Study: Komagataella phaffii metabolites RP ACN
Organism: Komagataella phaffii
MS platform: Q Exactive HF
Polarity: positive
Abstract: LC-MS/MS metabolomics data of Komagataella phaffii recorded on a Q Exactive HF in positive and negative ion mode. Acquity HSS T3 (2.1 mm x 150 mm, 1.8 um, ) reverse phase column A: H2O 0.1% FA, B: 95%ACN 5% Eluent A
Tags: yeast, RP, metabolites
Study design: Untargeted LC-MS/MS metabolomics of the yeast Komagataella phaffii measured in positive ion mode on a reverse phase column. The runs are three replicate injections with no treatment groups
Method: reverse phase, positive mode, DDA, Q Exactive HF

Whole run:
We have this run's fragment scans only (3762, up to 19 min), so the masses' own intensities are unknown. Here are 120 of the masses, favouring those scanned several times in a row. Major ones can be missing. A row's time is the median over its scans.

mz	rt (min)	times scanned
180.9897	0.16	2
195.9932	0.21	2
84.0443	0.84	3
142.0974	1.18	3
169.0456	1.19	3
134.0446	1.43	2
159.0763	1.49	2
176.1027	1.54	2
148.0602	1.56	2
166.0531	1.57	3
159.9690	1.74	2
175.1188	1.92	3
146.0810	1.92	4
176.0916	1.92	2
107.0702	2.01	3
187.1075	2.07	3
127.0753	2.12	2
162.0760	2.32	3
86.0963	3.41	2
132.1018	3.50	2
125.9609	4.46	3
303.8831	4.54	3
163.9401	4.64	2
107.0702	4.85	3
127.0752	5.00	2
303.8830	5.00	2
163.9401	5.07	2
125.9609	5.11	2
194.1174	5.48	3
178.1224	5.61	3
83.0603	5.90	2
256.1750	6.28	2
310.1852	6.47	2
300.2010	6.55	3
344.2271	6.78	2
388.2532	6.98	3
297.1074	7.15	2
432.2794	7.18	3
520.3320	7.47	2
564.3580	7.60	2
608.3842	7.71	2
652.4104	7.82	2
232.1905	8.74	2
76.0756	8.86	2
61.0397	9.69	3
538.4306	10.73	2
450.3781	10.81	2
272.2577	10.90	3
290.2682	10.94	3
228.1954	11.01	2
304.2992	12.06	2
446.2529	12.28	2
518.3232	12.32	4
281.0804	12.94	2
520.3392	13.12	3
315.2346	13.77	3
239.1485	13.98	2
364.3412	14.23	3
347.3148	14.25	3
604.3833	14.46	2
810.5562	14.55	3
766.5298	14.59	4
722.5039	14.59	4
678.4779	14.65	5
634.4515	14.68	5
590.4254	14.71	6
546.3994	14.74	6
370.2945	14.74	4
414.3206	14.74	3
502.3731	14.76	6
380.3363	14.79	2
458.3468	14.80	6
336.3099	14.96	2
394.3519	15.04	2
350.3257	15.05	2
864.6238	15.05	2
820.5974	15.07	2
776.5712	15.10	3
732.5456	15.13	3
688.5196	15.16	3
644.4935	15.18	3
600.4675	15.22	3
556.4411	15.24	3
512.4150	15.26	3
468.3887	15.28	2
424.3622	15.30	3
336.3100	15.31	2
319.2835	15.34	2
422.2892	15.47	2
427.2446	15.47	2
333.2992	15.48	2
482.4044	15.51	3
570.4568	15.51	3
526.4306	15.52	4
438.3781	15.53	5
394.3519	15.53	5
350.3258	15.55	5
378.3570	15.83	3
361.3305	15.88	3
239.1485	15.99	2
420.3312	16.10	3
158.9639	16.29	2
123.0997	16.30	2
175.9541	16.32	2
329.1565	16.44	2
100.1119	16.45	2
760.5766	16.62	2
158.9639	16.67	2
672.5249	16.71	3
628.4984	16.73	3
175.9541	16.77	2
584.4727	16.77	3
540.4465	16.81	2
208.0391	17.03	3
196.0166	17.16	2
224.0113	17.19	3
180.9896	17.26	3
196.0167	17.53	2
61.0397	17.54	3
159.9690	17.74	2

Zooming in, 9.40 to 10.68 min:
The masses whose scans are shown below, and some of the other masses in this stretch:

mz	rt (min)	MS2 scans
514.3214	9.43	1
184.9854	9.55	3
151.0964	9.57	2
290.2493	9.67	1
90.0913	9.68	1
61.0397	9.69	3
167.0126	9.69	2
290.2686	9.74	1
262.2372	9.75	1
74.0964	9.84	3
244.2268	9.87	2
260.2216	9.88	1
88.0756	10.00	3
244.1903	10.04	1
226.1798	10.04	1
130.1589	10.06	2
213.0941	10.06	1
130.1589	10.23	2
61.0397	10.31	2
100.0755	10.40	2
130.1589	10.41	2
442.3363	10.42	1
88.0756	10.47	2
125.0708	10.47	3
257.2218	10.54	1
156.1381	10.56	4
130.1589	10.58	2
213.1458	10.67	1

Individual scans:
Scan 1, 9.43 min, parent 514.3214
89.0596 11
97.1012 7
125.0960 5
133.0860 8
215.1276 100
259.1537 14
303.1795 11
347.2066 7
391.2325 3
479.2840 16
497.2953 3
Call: Ion C23H48NO11+, likely [M+NH4]+ of C23H44O11; structure open.
Fragment ions: 89.0596 C4H9O2+; 97.1012 C7H13+; 125.0960 C8H13O+; 133.0860 C6H13O3+; 215.1276 C11H19O4+; 259.1537 C13H23O5+; 479.2840 C23H43O10+ (loss of H2O + NH3)
Ranked candidates for C23H44O11 [M+NH4]+: 0.15 O=C(O)CCCCCCCC(=O)OCCOCCOCCOCCOCCOCCOCCO (in silico); 0.07 O=C(CCCCCCCC(=O)OCCOCCOCCOCCO)OCCOCCOCCO (in silico); 0.78 other

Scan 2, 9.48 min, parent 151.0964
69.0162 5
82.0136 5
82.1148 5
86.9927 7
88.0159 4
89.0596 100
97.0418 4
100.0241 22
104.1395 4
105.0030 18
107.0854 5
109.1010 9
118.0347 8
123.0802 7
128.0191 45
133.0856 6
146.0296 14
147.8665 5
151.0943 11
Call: [M+H]+ of C6H14O4; a weak lead is Triethylene glycol, OCCOCCOCCO or something close to it. Likely class: Organooxygen compounds.
Fragment ions: 89.0596 C4H9O2+ (loss of C2H6O2); 133.0856 C6H13O3+ (loss of H2O)
Ranked candidates for C6H14O4 [M+H]+: 0.46 Triethylene glycol, OCCOCCOCCO; 0.54 other

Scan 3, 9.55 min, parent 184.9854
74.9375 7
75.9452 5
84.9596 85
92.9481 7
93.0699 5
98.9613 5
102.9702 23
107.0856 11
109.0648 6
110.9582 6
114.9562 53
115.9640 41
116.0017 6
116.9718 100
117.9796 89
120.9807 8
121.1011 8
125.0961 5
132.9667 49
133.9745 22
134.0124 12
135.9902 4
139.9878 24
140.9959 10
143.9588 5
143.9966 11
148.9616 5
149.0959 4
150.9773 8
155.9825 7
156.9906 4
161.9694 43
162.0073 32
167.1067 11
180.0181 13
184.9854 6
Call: Likely inorganic or metal-containing ion.

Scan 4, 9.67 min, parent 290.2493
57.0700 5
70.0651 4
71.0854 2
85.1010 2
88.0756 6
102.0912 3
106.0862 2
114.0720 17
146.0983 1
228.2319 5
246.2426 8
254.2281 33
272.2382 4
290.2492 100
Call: Mass differences fit H2O to 272.2382, 2 H2O to 254.2281. By mass alone: 102.0912 C5H12NO+, 88.0756 C4H10NO+, 71.0854 C5H11+, 70.0651 C4H8N+, 57.0700 C4H9+. No confident formula. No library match.

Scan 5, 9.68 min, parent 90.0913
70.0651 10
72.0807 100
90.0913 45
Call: [M+H]+ of C4H11NO; a weak lead is Dimethylethanolamine, CN(C)CCO or something close to it.
Fragment ions: 72.0807 C4H10N+ (loss of H2O); 90.0913 precursor
Ranked candidates for C4H11NO [M+H]+: 0.45 Dimethylethanolamine, CN(C)CCO; 0.55 other

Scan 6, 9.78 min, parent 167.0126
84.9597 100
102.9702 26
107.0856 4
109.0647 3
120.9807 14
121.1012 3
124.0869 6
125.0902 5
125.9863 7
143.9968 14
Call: Likely inorganic or metal-containing ion.

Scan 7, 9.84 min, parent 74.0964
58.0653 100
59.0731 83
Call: Composition C4H12N+; not identified further. Likely class: Organonitrogen compounds.
Fragment ions: 58.0653 C3H8N+ (loss of CH4)
Ranked candidates: 0.07 N,N-Dimethylethylamine, CCN(C)C as [M+H]+; 0.07 Tetramethylammonium, C[N+](C)(C)C as [M]+; 0.06 Diethylamine, CCNCC as [M+H]+; 0.04 Sec-Butylamine, CCC(C)N as [M+H]+; 0.76 other

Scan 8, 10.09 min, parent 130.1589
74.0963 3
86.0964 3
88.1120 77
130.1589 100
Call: Composition C8H20N+; not identified further. Likely class: Organonitrogen compounds.
Fragment ions: 74.0963 C4H12N+ (loss of C4H8); 88.1120 C5H14N+ (loss of C3H6); 130.1589 precursor

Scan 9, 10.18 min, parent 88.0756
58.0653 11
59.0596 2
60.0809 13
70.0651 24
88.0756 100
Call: Ion C4H10NO+, likely [M+H]+ of C4H9NO; structure open.
Fragment ions: 58.0653 C3H8N+ (loss of CH2O); 60.0809 C3H10N+ (loss of CO); 70.0651 C4H8N+ (loss of H2O); 88.0756 precursor
Ranked candidates for C4H9NO [M+H]+: 0.34 Morpholine, C1COCCN1; 0.14 (1-methylaziridin-2-yl)methanol, CN1CC1CO; 0.09 1-ethylaziridin-2-ol, CCN1CC1O; 0.05 2-(1-Aziridinyl)ethanol, OCCN1CC1; 0.38 other

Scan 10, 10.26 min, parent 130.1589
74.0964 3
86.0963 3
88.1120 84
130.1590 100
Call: Composition C8H20N+; not identified further.
Fragment ions: 74.0964 C4H12N+ (loss of C4H8); 88.1120 C5H14N+ (loss of C3H6); 130.1590 precursor

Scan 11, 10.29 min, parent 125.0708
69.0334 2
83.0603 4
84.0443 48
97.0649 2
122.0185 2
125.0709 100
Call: Composition C6H9N2O+; not identified further.
Fragment ions: 83.0603 C4H7N2+ (loss of C2H2O); 84.0443 C4H6NO+ (loss of C2H3N); 125.0709 precursor

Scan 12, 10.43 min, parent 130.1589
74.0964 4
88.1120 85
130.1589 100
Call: Composition C8H20N+; not identified further.
Fragment ions: 74.0964 C4H12N+ (loss of C4H8); 88.1120 C5H14N+ (loss of C3H6); 130.1589 precursor

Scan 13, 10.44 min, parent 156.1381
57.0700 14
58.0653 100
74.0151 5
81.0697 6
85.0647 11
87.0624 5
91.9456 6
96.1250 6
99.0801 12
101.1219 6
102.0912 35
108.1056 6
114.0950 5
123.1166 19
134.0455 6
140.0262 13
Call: Ion C9H18NO+, likely [M+H]+ of C9H17NO; structure open.
Fragment ions: 57.0700 C4H9+ (loss of C5H9NO); 58.0653 C3H8N+ (loss of C6H10O); 81.0697 C6H9+ (loss of C3H9NO); 85.0647 C5H9O+ (loss of C4H9N); 99.0801 C6H11O+ (loss of C3H7N); 102.0912 C5H12NO+ (loss of C4H6)
Ranked candidates for C9H17NO [M+H]+: 0.32 Triacetonamine, CC1(C)CC(=O)CC(C)(C)N1; 0.68 other

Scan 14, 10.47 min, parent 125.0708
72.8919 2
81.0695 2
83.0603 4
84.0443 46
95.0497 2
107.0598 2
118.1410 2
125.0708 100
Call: Composition C6H9N2O+; not identified further.
Fragment ions: 83.0603 C4H7N2+ (loss of C2H2O); 84.0443 C4H6NO+ (loss of C2H3N); 107.0598 C6H7N2+ (loss of H2O); 125.0708 precursor

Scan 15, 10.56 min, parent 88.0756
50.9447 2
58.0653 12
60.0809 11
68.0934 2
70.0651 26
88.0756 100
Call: Composition C4H10NO+; not identified further.
Fragment ions: 58.0653 C3H8N+ (loss of CH2O); 60.0809 C3H10N+ (loss of CO); 70.0651 C4H8N+ (loss of H2O); 88.0756 precursor

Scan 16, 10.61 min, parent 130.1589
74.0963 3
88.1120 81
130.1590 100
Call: Composition C8H20N+; not identified further. Likely class: Organonitrogen compounds.
Fragment ions: 88.1120 C5H14N+ (loss of C3H6); 130.1590 precursor

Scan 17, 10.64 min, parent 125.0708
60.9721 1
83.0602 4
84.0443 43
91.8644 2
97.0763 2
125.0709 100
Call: Composition C6H9N2O+; not identified further.
Fragment ions: 83.0602 C4H7N2+ (loss of C2H2O); 84.0443 C4H6NO+ (loss of C2H3N); 97.0763 C5H9N2+ (loss of CO); 125.0709 precursor

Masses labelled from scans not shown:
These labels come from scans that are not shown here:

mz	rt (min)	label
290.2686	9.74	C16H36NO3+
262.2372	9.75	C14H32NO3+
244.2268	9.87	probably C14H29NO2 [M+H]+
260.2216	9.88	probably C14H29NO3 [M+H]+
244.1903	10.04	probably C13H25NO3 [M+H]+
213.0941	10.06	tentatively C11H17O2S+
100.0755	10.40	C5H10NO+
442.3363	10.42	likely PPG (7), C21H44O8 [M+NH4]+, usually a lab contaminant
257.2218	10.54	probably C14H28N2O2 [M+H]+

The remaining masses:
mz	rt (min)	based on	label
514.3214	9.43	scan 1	probably C23H44O11 [M+NH4]+
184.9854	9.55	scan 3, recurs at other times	probably an inorganic or metal-containing ion (perhaps background, or a peak's tail)
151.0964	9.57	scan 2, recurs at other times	tentatively Triethylene glycol or an isomer, C6H14O4 [M+H]+, usually a lab contaminant (perhaps background, or a peak's tail)
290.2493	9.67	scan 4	unknown
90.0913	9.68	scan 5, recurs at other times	tentatively Dimethylethanolamine or an isomer, C4H11NO [M+H]+ (perhaps background, or a peak's tail)
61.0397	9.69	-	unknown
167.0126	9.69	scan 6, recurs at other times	probably an inorganic or metal-containing ion (perhaps background, or a peak's tail)
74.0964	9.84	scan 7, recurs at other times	C4H12N+ (perhaps background, or a peak's tail)
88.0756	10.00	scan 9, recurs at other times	probably C4H9NO [M+H]+ (perhaps background, or a peak's tail)
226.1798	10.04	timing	probably [M+H-H2O]+ of the molecule that gives 244.1903 (C13H25NO3)
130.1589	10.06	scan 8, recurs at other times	C8H20N+ (perhaps background, or a peak's tail)
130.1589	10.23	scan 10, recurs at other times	C8H20N+ (perhaps background, or a peak's tail)
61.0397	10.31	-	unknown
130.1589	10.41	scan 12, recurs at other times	C8H20N+ (perhaps background, or a peak's tail)
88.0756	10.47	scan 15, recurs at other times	C4H10NO+ (perhaps background, or a peak's tail)
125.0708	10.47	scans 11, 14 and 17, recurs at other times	C6H9N2O+ (perhaps background, or a peak's tail)
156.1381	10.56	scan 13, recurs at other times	probably C9H17NO [M+H]+ (perhaps background, or a peak's tail)
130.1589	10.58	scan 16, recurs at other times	C8H20N+ (perhaps background, or a peak's tail)
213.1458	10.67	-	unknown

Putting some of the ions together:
- At 10.04 min, 2 masses probably come from one molecule, C13H25NO3: 244.1903 [M+H]+ and 226.1798 [M+H-H2O]+.